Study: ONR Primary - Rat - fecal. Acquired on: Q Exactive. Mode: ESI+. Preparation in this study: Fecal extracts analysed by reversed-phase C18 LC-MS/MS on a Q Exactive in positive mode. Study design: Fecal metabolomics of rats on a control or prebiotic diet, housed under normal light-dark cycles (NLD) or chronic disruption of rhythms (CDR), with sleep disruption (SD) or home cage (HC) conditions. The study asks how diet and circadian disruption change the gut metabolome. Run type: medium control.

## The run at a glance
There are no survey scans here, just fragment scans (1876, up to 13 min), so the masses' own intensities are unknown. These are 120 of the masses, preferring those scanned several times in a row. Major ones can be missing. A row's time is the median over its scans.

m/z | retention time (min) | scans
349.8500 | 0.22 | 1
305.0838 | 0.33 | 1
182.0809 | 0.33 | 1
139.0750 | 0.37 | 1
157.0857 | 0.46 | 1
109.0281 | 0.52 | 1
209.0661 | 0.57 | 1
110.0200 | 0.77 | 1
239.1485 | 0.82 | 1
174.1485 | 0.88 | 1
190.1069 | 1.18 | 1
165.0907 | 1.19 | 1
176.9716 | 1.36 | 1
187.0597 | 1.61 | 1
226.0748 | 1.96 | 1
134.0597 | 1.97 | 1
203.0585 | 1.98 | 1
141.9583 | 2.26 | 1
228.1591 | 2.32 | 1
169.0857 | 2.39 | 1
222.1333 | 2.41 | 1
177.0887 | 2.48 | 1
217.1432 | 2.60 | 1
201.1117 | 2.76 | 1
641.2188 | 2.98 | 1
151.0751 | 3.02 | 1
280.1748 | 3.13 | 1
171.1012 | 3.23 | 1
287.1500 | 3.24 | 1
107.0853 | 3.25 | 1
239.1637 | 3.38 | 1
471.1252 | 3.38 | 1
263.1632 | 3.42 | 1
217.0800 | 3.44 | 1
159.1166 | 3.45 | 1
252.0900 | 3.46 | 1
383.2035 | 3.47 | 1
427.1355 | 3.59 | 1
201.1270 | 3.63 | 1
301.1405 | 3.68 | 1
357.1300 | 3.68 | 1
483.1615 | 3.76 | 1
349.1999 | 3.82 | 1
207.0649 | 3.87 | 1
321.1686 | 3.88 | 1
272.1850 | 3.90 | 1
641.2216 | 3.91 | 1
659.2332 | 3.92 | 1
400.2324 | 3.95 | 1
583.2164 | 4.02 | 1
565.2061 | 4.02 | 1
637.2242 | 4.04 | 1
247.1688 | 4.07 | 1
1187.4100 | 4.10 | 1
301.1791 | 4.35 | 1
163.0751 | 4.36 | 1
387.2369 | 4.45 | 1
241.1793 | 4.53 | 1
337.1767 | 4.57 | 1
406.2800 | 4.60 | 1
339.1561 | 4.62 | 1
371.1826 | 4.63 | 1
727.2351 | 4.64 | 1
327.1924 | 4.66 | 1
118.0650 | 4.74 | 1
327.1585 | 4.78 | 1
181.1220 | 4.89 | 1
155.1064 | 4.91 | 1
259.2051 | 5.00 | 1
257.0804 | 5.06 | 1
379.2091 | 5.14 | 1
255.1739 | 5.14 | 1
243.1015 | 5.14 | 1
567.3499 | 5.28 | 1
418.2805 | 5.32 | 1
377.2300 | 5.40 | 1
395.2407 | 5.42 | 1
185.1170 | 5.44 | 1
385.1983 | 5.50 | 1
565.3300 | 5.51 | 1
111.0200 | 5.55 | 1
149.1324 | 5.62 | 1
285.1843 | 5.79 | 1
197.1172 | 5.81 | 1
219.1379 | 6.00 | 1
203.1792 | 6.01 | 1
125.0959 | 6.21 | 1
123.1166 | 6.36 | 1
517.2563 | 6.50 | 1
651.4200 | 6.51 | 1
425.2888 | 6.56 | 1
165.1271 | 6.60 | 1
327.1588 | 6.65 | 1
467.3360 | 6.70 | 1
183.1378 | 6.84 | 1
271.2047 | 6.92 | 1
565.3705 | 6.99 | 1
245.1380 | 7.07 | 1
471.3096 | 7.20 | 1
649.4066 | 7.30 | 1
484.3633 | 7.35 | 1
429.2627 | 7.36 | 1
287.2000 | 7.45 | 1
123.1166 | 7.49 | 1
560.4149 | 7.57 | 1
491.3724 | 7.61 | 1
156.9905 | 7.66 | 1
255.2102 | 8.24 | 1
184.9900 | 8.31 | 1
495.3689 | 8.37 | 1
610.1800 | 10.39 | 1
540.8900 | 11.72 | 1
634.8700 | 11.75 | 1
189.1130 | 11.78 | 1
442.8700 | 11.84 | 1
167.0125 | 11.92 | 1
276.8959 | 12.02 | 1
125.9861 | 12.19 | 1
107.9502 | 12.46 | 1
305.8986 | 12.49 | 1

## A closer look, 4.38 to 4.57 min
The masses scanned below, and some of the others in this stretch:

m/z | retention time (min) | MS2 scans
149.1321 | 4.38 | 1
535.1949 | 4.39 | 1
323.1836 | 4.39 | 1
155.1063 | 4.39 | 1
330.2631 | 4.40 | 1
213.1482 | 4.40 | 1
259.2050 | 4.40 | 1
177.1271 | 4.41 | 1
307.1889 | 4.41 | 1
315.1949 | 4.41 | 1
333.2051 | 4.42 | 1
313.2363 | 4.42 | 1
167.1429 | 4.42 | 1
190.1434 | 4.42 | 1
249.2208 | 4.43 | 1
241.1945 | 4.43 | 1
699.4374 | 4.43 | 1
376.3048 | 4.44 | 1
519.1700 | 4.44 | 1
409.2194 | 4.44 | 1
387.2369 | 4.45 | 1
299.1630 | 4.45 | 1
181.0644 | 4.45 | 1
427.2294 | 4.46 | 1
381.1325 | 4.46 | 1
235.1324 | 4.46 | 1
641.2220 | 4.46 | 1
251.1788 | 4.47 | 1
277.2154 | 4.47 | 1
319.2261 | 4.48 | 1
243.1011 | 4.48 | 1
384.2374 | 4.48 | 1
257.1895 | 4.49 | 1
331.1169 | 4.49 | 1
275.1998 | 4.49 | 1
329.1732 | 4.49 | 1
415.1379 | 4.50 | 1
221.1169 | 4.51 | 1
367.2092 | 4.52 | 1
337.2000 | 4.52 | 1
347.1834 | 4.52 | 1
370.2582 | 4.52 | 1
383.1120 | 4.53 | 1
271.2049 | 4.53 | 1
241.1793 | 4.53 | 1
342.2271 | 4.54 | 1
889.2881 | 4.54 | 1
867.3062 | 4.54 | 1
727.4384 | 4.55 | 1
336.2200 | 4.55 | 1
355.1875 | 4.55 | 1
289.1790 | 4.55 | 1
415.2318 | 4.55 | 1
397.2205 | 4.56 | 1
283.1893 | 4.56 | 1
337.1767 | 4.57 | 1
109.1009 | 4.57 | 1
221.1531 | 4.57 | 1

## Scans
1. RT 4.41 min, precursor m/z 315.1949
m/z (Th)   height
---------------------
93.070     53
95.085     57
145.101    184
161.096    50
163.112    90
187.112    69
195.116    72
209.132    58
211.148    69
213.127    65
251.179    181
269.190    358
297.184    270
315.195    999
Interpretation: Composition C20H27O3+; not identified further. Estimated probability 1.00.
Assigned peaks:
93.070 = C7H9+
95.085 = C7H11+
145.101 = C11H13+
161.096 = C11H13O+
163.112 = C11H15O+
187.112 = C13H15O+
195.116 = C15H15+
209.132 = C16H17+
211.148 = C16H19+
213.127 = C15H17O+
251.179 = C19H23+ (CH2O2 + H2O lost)
269.190 = C19H25O+ (CH2O2 lost)
297.184 = C20H25O2+ (H2O lost)
315.195 = precursor

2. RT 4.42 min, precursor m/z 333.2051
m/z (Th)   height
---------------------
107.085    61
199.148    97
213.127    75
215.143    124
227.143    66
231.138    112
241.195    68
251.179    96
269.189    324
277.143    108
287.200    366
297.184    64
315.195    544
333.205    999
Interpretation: Ion C20H29O4+, likely [M+H]+ of C20H28O4; structure open. Estimated probability 0.91.
Assigned peaks:
107.085 = C8H11+
199.148 = C15H19+
213.127 = C15H17O+
215.143 = C15H19O+
227.143 = C16H19O+
231.138 = C15H19O2+
241.195 = C18H25+ (C2H4O4 lost)
251.179 = C19H23+
269.189 = C19H25O+ (CH2O2 + H2O lost)
277.143 = C16H21O4+ (C4H8 lost)
287.200 = C19H27O2+ (CH2O2 lost)
297.184 = C20H25O2+ (2 H2O lost)
315.195 = C20H27O3+ (H2O lost)
333.205 = precursor

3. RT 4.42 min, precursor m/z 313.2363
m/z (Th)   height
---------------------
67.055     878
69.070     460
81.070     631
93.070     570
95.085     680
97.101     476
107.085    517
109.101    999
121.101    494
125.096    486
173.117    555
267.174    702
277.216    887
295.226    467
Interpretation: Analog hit: FA 18:2;O | [M+H]+ | delta +15.9949 | +O. 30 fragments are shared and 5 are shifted. That gives C18H32O4 ([M+H]+). Probably an extra oxygen (hydroxylated or oxidized form); the site is not known. Treat the relationship as a lead only.
Assigned peaks:
67.055 = C5H7+
69.070 = C5H9+
81.070 = C6H9+
93.070 = C7H9+
95.085 = C7H11+
97.101 = C7H13+
107.085 = C8H11+
109.101 = C8H13+
121.101 = C9H13+
125.096 = C8H13O+
277.216 = C18H29O2+ (2 H2O lost)

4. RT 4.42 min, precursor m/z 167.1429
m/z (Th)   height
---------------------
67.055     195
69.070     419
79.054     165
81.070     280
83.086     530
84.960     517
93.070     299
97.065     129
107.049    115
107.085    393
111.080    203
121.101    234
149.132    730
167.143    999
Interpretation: Composition C11H19O+; not identified further. Estimated probability 1.00.
Assigned peaks:
67.055 = C5H7+
69.070 = C5H9+ (C6H10O lost)
79.054 = C6H7+ (C5H12O lost)
81.070 = C6H9+ (C5H10O lost)
83.086 = C6H11+ (C5H8O lost)
93.070 = C7H9+ (C4H10O lost)
97.065 = C6H9O+ (C5H10 lost)
107.085 = C8H11+ (C3H8O lost)
111.080 = C7H11O+ (C4H8 lost)
121.101 = C9H13+ (C2H6O lost)
149.132 = C11H17+ (H2O lost)
167.143 = precursor

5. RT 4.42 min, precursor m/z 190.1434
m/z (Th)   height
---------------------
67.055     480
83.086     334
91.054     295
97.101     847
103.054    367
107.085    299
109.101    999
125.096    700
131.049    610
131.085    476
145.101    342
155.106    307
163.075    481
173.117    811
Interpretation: Ion C9H20NO3+, likely [M+NH4]+ of C9H16O3; structure open. Estimated probability 0.82.
Assigned peaks:
67.055 = C5H7+
83.086 = C6H11+
91.054 = C7H7+
97.101 = C7H13+ (C2H7NO3 lost)
103.054 = C8H7+
107.085 = C8H11+
109.101 = C8H13+
125.096 = C8H13O+
155.106 = C9H15O2+ (H2O + NH3 lost)
173.117 = C9H17O3+ (NH3 lost)

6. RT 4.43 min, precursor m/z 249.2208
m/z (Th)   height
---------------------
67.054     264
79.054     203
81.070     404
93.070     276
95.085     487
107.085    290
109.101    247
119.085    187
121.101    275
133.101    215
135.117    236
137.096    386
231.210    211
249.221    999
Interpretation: Composition C17H29O+; not identified further. Estimated probability 1.00.
Assigned peaks:
67.054 = C5H7+
79.054 = C6H7+
81.070 = C6H9+
93.070 = C7H9+
95.085 = C7H11+
107.085 = C8H11+
109.101 = C8H13+
119.085 = C9H11+
121.101 = C9H13+
133.101 = C10H13+
135.117 = C10H15+
137.096 = C9H13O+
231.210 = C17H27+ (H2O lost)
249.221 = precursor

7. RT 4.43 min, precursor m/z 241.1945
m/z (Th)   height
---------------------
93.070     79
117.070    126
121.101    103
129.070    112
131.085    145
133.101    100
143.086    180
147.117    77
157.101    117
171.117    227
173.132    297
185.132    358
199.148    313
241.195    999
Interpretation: Composition C18H25+; not identified further. Estimated probability 0.99.
Assigned peaks:
93.070 = C7H9+
117.070 = C9H9+
121.101 = C9H13+
129.070 = C10H9+
131.085 = C10H11+
133.101 = C10H13+
143.086 = C11H11+ (C7H14 lost)
147.117 = C11H15+ (C7H10 lost)
157.101 = C12H13+ (C6H12 lost)
171.117 = C13H15+ (C5H10 lost)
173.132 = C13H17+ (C5H8 lost)
185.132 = C14H17+ (C4H8 lost)
199.148 = C15H19+ (C3H6 lost)
241.195 = precursor

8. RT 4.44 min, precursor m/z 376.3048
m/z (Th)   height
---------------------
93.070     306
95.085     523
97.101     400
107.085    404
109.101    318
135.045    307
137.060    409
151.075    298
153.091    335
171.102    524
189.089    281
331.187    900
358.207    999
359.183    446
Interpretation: Low-mass fragments fit 171.102 C9H15O3+, 153.091 C9H13O2+, 109.101 C8H13+, 107.085 C8H11+, 97.101 C7H13+, 95.085 C7H11+, 93.070 C7H9+. No formula scored well. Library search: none.

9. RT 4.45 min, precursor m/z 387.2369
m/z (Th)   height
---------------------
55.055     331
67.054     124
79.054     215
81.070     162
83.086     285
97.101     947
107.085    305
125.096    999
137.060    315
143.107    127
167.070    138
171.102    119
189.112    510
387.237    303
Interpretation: Composition C20H35O7+; not identified further. Estimated probability 0.94.
Assigned peaks:
55.055 = C4H7+
67.054 = C5H7+
79.054 = C6H7+
81.070 = C6H9+
83.086 = C6H11+
97.101 = C7H13+
107.085 = C8H11+
125.096 = C8H13O+
137.060 = C8H9O2+
143.107 = C8H15O2+
167.070 = C9H11O3+
171.102 = C9H15O3+
189.112 = C9H17O4+
387.237 = precursor

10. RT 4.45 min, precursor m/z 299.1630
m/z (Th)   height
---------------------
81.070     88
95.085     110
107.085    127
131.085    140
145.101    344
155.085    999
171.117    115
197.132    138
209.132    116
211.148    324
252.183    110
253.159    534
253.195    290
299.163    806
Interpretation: Composition C19H23O3+; not identified further. Estimated probability 1.00.
Assigned peaks:
81.070 = C6H9+
95.085 = C7H11+
107.085 = C8H11+
131.085 = C10H11+
145.101 = C11H13+
155.085 = C12H11+
171.117 = C13H15+
197.132 = C15H17+
209.132 = C16H17+ (C3H6O3 lost)
211.148 = C16H19+ (C3H4O3 lost)
253.159 = C18H21O+ (CH2O2 lost)
299.163 = precursor

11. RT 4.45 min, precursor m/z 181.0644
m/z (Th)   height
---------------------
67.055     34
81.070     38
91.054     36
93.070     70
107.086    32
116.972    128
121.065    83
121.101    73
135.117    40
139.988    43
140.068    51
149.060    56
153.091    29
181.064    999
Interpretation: Ion formula probably C13H9O+.

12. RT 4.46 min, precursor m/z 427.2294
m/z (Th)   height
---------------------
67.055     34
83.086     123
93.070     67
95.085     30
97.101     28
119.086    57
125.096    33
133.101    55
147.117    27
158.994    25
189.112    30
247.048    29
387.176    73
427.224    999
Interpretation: Low-mass fragments fit 147.117 C11H15+, 133.101 C10H13+, 125.096 C8H13O+, 119.086 C9H11+, 97.101 C7H13+, 95.085 C7H11+, 93.070 C7H9+, 83.086 C6H11+, 67.055 C5H7+. No formula scored well. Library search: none.

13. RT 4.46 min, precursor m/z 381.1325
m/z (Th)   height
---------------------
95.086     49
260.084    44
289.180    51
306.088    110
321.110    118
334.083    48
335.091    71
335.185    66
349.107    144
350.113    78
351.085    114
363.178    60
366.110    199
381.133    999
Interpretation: Composition C22H21O6+; not identified further. Estimated probability 0.99.
Assigned peaks:
95.086 = C7H11+
260.084 = C18H12O2+•
306.088 = C19H14O4+•
334.083 = C20H14O5+•
335.091 = C20H15O5+ (C2H6O lost)
349.107 = C21H17O5+ (CH4O lost)
366.110 = C21H18O6+•
381.133 = precursor

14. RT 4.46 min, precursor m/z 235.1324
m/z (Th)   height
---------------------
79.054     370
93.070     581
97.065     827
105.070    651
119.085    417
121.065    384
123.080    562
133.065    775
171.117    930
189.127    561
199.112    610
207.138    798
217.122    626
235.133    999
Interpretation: Composition C14H19O3+; not identified further. Estimated probability 1.00.
Assigned peaks:
79.054 = C6H7+
93.070 = C7H9+
97.065 = C6H9O+
105.070 = C8H9+
119.085 = C9H11+
121.065 = C8H9O+
123.080 = C8H11O+
133.065 = C9H9O+
171.117 = C13H15+ (CH2O2 + H2O lost)
189.127 = C13H17O+ (CH2O2 lost)
199.112 = C14H15O+ (2 H2O lost)
207.138 = C13H19O2+ (CO lost)
217.122 = C14H17O2+ (H2O lost)
235.133 = precursor

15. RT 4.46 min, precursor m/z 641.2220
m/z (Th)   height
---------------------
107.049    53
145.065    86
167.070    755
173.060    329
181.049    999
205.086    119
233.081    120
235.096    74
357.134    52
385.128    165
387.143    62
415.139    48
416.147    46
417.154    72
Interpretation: Ion C33H37O13+, likely [M+H]+ of C33H36O13; structure open. Estimated probability 0.77.
Assigned peaks:
107.049 = C7H7O+
145.065 = C10H9O+
167.070 = C9H11O3+
173.060 = C11H9O2+
181.049 = C9H9O4+
205.086 = C12H13O3+
233.081 = C13H13O4+
235.096 = C13H15O4+
357.134 = C20H21O6+
385.128 = C21H21O7+
387.143 = C21H23O7+
415.139 = C22H23O8+
417.154 = C22H25O8+

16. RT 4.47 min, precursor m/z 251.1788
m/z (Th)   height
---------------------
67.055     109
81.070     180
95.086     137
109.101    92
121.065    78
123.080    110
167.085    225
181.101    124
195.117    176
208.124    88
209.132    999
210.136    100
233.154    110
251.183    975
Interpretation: Neutral losses: C3H6 to 209.132, C4H8 to 195.117. Candidate ion formulas, none certain: C19H23+, score 0.81. Under C19H23+: peaks explained: 209.132 C16H17+, 195.117 C15H15+, 181.101 C14H13+, 167.085 C13H11+, 109.101 C8H13+, 95.086 C7H11+, 81.070 C6H9+, 67.055 C5H7+. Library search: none.

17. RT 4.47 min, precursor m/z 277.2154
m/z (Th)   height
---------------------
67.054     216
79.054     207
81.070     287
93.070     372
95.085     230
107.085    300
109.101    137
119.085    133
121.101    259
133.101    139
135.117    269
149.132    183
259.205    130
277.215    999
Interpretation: Composition C18H29O2+; not identified further. Estimated probability 1.00.
Assigned peaks:
67.054 = C5H7+
79.054 = C6H7+
81.070 = C6H9+
93.070 = C7H9+
95.085 = C7H11+
107.085 = C8H11+
109.101 = C8H13+
119.085 = C9H11+
121.101 = C9H13+
133.101 = C10H13+
135.117 = C10H15+
149.132 = C11H17+
259.205 = C18H27O+ (H2O lost)
277.215 = precursor

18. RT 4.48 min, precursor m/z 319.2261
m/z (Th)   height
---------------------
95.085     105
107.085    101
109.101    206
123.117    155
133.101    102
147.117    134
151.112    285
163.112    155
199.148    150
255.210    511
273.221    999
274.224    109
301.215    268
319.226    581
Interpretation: Composition C20H31O3+; not identified further. Estimated probability 1.00.
Assigned peaks:
95.085 = C7H11+
107.085 = C8H11+
109.101 = C8H13+
123.117 = C9H15+
133.101 = C10H13+
147.117 = C11H15+
151.112 = C10H15O+
163.112 = C11H15O+
199.148 = C15H19+
255.210 = C19H27+ (CH2O2 + H2O lost)
273.221 = C19H29O+ (CH2O2 lost)
319.226 = precursor

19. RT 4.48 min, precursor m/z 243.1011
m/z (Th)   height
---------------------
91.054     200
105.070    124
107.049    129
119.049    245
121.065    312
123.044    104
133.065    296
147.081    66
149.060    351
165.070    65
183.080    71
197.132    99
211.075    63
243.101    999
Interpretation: Composition C15H15O3+; not identified further. Estimated probability 1.00. Likely class: Stilbenes.
Assigned peaks:
91.054 = C7H7+
105.070 = C8H9+
107.049 = C7H7O+
119.049 = C8H7O+
121.065 = C8H9O+
123.044 = C7H7O2+
133.065 = C9H9O+
147.081 = C10H11O+ (C5H4O2 lost)
149.060 = C9H9O2+ (C6H6O lost)
165.070 = C13H9+ (C2H6O3 lost)
183.080 = C13H11O+ (C2H4O2 lost)
211.075 = C14H11O2+ (CH4O lost)
243.101 = precursor

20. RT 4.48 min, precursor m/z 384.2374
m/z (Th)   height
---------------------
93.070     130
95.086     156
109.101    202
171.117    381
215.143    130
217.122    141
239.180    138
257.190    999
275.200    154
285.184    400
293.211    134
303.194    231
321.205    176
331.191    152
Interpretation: Ion C20H34NO6+, likely [M+NH4]+ of C20H30O6; structure open. Estimated probability 0.88.
Assigned peaks:
93.070 = C7H9+
95.086 = C7H11+
109.101 = C8H13+
171.117 = C13H15+
239.180 = C18H23+
257.190 = C18H25O+
275.200 = C18H27O2+
285.184 = C19H25O2+
293.211 = C18H29O3+ (C2H5NO3 lost)
303.194 = C19H27O3+
321.205 = C19H29O4+ (CH5NO2 lost)
331.191 = C20H27O4+ (2 H2O + NH3 lost)

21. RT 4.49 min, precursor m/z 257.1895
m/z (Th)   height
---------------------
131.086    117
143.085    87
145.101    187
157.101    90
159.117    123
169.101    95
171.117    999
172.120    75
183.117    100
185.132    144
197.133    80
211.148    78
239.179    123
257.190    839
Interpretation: Composition C18H25O+; not identified further. Estimated probability 0.99.
Assigned peaks:
131.086 = C10H11+
143.085 = C11H11+
145.101 = C11H13+
157.101 = C12H13+
159.117 = C12H15+ (C6H10O lost)
169.101 = C13H13+ (C5H12O lost)
171.117 = C13H15+ (C5H10O lost)
183.117 = C14H15+ (C4H10O lost)
185.132 = C14H17+ (C4H8O lost)
197.133 = C15H17+ (C3H8O lost)
211.148 = C16H19+ (C2H6O lost)
239.179 = C18H23+ (H2O lost)
257.190 = precursor

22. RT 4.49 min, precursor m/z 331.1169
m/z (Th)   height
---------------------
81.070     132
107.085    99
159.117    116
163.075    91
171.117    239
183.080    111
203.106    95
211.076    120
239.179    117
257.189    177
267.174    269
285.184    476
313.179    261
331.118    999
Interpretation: Ion formula probably C18H19O6+. Estimated probability 0.57.
Assigned peaks:
81.070 = C6H9+
107.085 = C8H11+
159.117 = C12H15+
163.075 = C10H11O2+
171.117 = C13H15+
183.080 = C13H11O+
203.106 = C13H15O2+
211.076 = C14H11O2+
331.118 = precursor

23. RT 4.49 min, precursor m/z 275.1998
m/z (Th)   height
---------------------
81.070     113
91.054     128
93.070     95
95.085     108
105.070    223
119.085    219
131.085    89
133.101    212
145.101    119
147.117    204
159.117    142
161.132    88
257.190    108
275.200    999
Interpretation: Composition C18H27O2+; not identified further. Estimated probability 1.00. Likely class: Fatty Acyls.
Assigned peaks:
81.070 = C6H9+
91.054 = C7H7+
93.070 = C7H9+
95.085 = C7H11+
105.070 = C8H9+
119.085 = C9H11+
131.085 = C10H11+
133.101 = C10H13+
145.101 = C11H13+
147.117 = C11H15+
159.117 = C12H15+
161.132 = C12H17+
257.190 = C18H25O+ (H2O lost)
275.200 = precursor

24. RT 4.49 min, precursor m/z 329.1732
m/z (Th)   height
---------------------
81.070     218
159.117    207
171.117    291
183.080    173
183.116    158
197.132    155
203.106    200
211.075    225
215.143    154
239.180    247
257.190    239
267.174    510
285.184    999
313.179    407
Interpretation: Ion formula probably C20H25O4+. A better scan would help confirm this. Estimated probability 0.81.
Assigned peaks:
81.070 = C6H9+
159.117 = C12H15+
171.117 = C13H15+
183.080 = C13H11O+
183.116 = C14H15+
197.132 = C15H17+
203.106 = C13H15O2+
211.075 = C14H11O2+
215.143 = C15H19O+
239.180 = C18H23+ (C2H2O4 lost)
257.190 = C18H25O+ (C2O3 lost)
267.174 = C19H23O+ (CH2O3 lost)
285.184 = C19H25O2+ (CO2 lost)

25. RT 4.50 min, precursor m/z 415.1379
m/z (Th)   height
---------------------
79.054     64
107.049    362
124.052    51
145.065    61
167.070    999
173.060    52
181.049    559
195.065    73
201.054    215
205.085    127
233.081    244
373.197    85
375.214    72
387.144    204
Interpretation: Composition C22H23O8+; not identified further. Estimated probability 0.99.
Assigned peaks:
79.054 = C6H7+
107.049 = C7H7O+
145.065 = C10H9O+
167.070 = C9H11O3+
173.060 = C11H9O2+
181.049 = C9H9O4+
195.065 = C10H11O4+
201.054 = C12H9O3+
205.085 = C12H13O3+
233.081 = C13H13O4+
387.144 = C21H23O7+ (CO lost)
Chance of each structure:
COc1cc(C=C(C=O)C(C=O)=Cc2cc(OC)c(O)c(OC)c2)cc(OC)c1O as [M+H]+ (0.19)
C=C(C(=O)c1cc(OC)c(O)c(OC)c1)C(CO)C(=O)c1cc(OC)c(O)c(OC)c1 as [M+H-H2O]+ (0.07)
COc1cc(C2OC(=O)C3C(c4cc(OC)c(O)c(OC)c4)OCC23)cc(OC)c1O as [M+H-H2O]+ (in silico) (0.04)
something else (0.70)

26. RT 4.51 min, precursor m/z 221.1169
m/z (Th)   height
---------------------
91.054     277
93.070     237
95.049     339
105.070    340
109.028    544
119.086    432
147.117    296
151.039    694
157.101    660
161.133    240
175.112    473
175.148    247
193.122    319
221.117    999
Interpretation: Composition C13H17O3+; not identified further. Estimated probability 1.00.
Assigned peaks:
91.054 = C7H7+
93.070 = C7H9+
95.049 = C6H7O+
105.070 = C8H9+
109.028 = C6H5O2+
119.086 = C9H11+
147.117 = C11H15+ (C2H2O3 lost)
151.039 = C8H7O3+ (C5H10 lost)
157.101 = C12H13+ (CH2O2 + H2O lost)
175.112 = C12H15O+ (CH2O2 lost)
193.122 = C12H17O2+ (CO lost)
221.117 = precursor
Chance of each structure for C13H18O4 [M+H-H2O]+:
8-(5-formylfuran-2-yl)octanoic acid, O=Cc1ccc(CCCCCCCC(=O)O)o1 (0.37)
something else (0.63)

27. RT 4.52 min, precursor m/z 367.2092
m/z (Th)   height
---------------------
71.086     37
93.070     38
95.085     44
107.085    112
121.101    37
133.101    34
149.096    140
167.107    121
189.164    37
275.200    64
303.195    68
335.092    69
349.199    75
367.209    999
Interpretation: Ion formula probably C18H32NaO6+. The call may need more than this one scan. Estimated probability 0.64.
Assigned peaks:
71.086 = C5H11+
93.070 = C7H9+
95.085 = C7H11+
107.085 = C8H11+
121.101 = C9H13+
133.101 = C10H13+
149.096 = C10H13O+
167.107 = C10H15O2+
189.164 = C14H21+
275.200 = C18H27O2+
349.199 = C18H30NaO5+ (H2O lost)
367.209 = precursor

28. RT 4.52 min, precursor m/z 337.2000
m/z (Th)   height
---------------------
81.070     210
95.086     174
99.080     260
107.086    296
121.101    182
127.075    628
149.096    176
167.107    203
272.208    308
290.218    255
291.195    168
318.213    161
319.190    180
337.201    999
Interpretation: Composition C19H29O5+; not identified further. Estimated probability 0.99.
Assigned peaks:
81.070 = C6H9+
95.086 = C7H11+
99.080 = C6H11O+
107.086 = C8H11+
121.101 = C9H13+
127.075 = C7H11O2+
149.096 = C10H13O+
167.107 = C10H15O2+
291.195 = C18H27O3+ (CH2O2 lost)
319.190 = C19H27O4+ (H2O lost)
337.201 = precursor

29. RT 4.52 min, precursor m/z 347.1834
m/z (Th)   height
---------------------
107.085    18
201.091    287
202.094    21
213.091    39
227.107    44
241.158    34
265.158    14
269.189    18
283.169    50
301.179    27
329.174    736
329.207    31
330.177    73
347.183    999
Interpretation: Ion C20H27O5+, likely [M+H]+ of C20H26O5; structure open. Estimated probability 0.98.
Assigned peaks:
201.091 = C13H13O2+
213.091 = C14H13O2+
227.107 = C15H15O2+
241.158 = C17H21O+
283.169 = C19H23O2+ (CH2O2 + H2O lost)
329.174 = C20H25O4+ (H2O lost)
347.183 = precursor

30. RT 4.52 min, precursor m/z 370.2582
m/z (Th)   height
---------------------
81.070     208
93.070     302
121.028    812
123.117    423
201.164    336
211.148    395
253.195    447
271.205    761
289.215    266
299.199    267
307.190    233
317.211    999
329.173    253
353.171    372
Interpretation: Ion C20H36NO5+, likely [M+NH4]+ of C20H32O5; structure open. Estimated probability 0.99.
Assigned peaks:
81.070 = C6H9+
93.070 = C7H9+
121.028 = C7H5O2+
123.117 = C9H15+
201.164 = C15H21+
253.195 = C19H25+
271.205 = C19H27O+
289.215 = C19H29O2+
307.190 = C18H27O4+
317.211 = C20H29O3+ (2 H2O + NH3 lost)

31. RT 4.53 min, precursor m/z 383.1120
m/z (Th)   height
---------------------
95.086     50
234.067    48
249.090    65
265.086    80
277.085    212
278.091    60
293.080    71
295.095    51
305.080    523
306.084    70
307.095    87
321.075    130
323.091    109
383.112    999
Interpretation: Composition C21H19O7+; not identified further. Estimated probability 1.00.
Assigned peaks:
95.086 = C7H11+
249.090 = C17H13O2+
265.086 = C17H13O3+
277.085 = C18H13O3+
293.080 = C18H13O4+ (C3H6O3 lost)
305.080 = C19H13O4+ (C2H6O3 lost)
321.075 = C19H13O5+ (C2H6O2 lost)
323.091 = C19H15O5+ (C2H4O2 lost)
383.112 = precursor

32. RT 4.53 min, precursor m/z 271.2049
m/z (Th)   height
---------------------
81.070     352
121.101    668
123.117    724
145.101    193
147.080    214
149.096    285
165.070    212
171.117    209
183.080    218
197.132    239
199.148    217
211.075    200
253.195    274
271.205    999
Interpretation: Composition C19H27O+; not identified further. Estimated probability 1.00.
Assigned peaks:
81.070 = C6H9+
121.101 = C9H13+
123.117 = C9H15+
145.101 = C11H13+
147.080 = C10H11O+
149.096 = C10H13O+
171.117 = C13H15+
197.132 = C15H17+ (C4H10O lost)
199.148 = C15H19+ (C4H8O lost)
253.195 = C19H25+ (H2O lost)
271.205 = precursor

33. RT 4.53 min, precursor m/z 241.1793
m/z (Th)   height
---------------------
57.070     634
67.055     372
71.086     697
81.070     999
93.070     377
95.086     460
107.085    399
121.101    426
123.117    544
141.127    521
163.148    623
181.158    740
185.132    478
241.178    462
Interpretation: Composition C14H25O3+; not identified further. Estimated probability 1.00.
Assigned peaks:
57.070 = C4H9+
67.055 = C5H7+
71.086 = C5H11+
81.070 = C6H9+
93.070 = C7H9+
95.086 = C7H11+
107.085 = C8H11+
121.101 = C9H13+
123.117 = C9H15+
141.127 = C9H17O+
163.148 = C12H19+ (C2H6O3 lost)
181.158 = C12H21O+ (C2H4O2 lost)
241.178 = precursor

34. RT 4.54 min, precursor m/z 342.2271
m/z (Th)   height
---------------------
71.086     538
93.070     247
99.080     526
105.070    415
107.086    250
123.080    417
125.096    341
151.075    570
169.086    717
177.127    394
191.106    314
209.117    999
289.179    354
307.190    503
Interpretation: Ion C18H32NO5+, likely [M+NH4]+ of C18H28O5; structure open. Estimated probability 0.97.
Assigned peaks:
71.086 = C5H11+
93.070 = C7H9+
99.080 = C6H11O+
105.070 = C8H9+
107.086 = C8H11+
123.080 = C8H11O+
125.096 = C8H13O+
151.075 = C9H11O2+
169.086 = C9H13O3+
177.127 = C12H17O+
209.117 = C12H17O3+
289.179 = C18H25O3+ (2 H2O + NH3 lost)
307.190 = C18H27O4+ (H2O + NH3 lost)

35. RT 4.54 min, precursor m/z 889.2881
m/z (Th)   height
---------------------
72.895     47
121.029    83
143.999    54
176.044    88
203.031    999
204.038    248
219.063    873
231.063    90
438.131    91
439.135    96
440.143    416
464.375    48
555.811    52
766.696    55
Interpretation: Ion C44H50NaO18+, likely [M+Na]+ of C44H50O18; structure open. Another ion of the same compound would help confirm this. Estimated probability 0.78.
Assigned peaks:
121.029 = C7H5O2+
203.031 = C9H8NaO4+
204.038 = C9H9NaO4+•
219.063 = C10H12NaO4+
231.063 = C11H12NaO4+
439.135 = C22H24NaO8+
440.143 = C22H25NaO8+•

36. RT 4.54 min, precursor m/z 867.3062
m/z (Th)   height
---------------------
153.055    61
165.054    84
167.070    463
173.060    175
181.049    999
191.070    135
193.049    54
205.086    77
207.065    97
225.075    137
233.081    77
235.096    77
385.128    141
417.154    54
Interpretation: Elutes with scan 35, and the two masses fit one molecule, C44H50O18, as [M+Na]+ there and [M+H]+ here. The ion is then C44H51O18+.
Assigned peaks:
153.055 = C8H9O3+
165.054 = C9H9O3+
167.070 = C9H11O3+
173.060 = C11H9O2+
181.049 = C9H9O4+
191.070 = C11H11O3+
193.049 = C10H9O4+
205.086 = C12H13O3+
207.065 = C11H11O4+
225.075 = C11H13O5+
233.081 = C13H13O4+
235.096 = C13H15O4+
385.128 = C21H21O7+
417.154 = C22H25O8+
Chance of each structure for C44H50O18 [M+H]+:
COc1cc(C(=O)C(CO)Oc2c(OC)cc(C3OCC4C(c5cc(OC)c(OC(CO)C(=O)c6cc(OC)c(O)c(OC)c6)c(OC)c5)OCC34)cc2OC)cc(OC)c1O (in silico) (0.13)
something else (0.87)

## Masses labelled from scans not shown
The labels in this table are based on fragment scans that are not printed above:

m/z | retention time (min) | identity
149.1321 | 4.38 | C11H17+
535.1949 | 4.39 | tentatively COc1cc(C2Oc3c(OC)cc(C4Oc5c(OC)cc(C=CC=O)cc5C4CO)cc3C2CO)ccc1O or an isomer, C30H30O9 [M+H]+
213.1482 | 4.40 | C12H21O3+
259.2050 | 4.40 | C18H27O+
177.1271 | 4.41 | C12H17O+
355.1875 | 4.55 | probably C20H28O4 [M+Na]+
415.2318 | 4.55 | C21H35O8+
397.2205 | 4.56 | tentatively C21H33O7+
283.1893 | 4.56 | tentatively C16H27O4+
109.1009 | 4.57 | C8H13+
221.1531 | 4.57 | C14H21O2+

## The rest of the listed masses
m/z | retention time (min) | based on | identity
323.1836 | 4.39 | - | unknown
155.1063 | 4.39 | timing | probably [M+H-H2O]+ of the molecule that gives 190.1434 (C9H16O3)
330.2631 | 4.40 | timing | probably [M+NH4]+ of the molecule that gives 313.2363 (C18H32O4)
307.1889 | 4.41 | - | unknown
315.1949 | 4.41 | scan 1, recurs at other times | C20H27O3+ (perhaps background, or a peak's tail)
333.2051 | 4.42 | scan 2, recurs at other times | probably C20H28O4 [M+H]+ (perhaps background, or a peak's tail)
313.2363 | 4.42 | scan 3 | probably C18H32O4 [M+H]+
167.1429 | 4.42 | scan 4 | C11H19O+
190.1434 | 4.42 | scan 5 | probably C9H16O3 [M+NH4]+
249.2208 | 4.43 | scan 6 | C17H29O+
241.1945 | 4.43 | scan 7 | C18H25+
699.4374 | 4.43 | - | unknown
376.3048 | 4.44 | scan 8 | unknown
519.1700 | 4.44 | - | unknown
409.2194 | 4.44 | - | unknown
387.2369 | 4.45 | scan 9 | C20H35O7+
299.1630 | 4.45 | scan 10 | C19H23O3+
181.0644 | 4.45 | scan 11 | tentatively C13H9O+
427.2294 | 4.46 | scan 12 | unknown
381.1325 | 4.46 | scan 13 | C22H21O6+
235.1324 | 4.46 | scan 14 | C14H19O3+
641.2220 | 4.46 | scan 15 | probably C33H36O13 [M+H]+
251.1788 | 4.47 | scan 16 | unknown
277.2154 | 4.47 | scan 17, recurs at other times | C18H29O2+ (perhaps background, or a peak's tail)
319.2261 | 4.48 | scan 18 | C20H31O3+
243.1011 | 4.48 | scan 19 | C15H15O3+
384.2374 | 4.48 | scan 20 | probably C20H30O6 [M+NH4]+
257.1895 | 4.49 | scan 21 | C18H25O+
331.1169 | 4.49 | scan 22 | tentatively C18H19O6+
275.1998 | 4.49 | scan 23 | C18H27O2+
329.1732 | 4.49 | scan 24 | tentatively C20H25O4+
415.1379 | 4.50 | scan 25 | C22H23O8+
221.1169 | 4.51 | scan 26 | C13H17O3+
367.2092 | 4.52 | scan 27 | tentatively C18H32NaO6+
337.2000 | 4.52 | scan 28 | C19H29O5+
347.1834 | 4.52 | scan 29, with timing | probably C20H26O5 [M+H]+, though it may just be [M+Na]+ of the molecule that gives 342.2271 (C18H28O5)
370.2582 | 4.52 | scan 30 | probably C20H32O5 [M+NH4]+
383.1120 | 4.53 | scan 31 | C21H19O7+
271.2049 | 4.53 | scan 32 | C19H27O+
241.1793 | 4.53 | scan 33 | C14H25O3+
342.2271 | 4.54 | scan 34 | probably C18H28O5 [M+NH4]+
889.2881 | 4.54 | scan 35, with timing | probably [M+Na]+ of the molecule that gives 867.3062 (C44H50O18)
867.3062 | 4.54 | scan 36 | probably C44H50O18 [M+H]+
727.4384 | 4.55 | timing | probably [2M+Na]+ of the molecule that gives 370.2582 (C20H32O5)
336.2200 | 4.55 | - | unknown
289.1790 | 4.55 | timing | probably [M+H-2H2O]+ of the molecule that gives 342.2271 (C18H28O5)
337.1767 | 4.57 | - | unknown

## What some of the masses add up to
- At 4.42 min, 2 masses probably come from one molecule, C18H32O4: 313.2363 [M+H]+ and 330.2631 [M+NH4]+.
- At 4.42 min, 2 masses probably come from one molecule, C9H16O3: 190.1434 [M+NH4]+ and 155.1063 [M+H-H2O]+.
- At 4.52 min, 2 masses probably come from one molecule, C20H32O5: 370.2582 [M+NH4]+ and 727.4384 [2M+Na]+.
- At 4.54 min, 2 masses probably come from one molecule, C18H28O5: 342.2271 [M+NH4]+ and 289.1790 [M+H-2H2O]+.
- At 4.54 min, 2 masses probably come from one molecule, C44H50O18: 867.3062 [M+H]+ and 889.2881 [M+Na]+.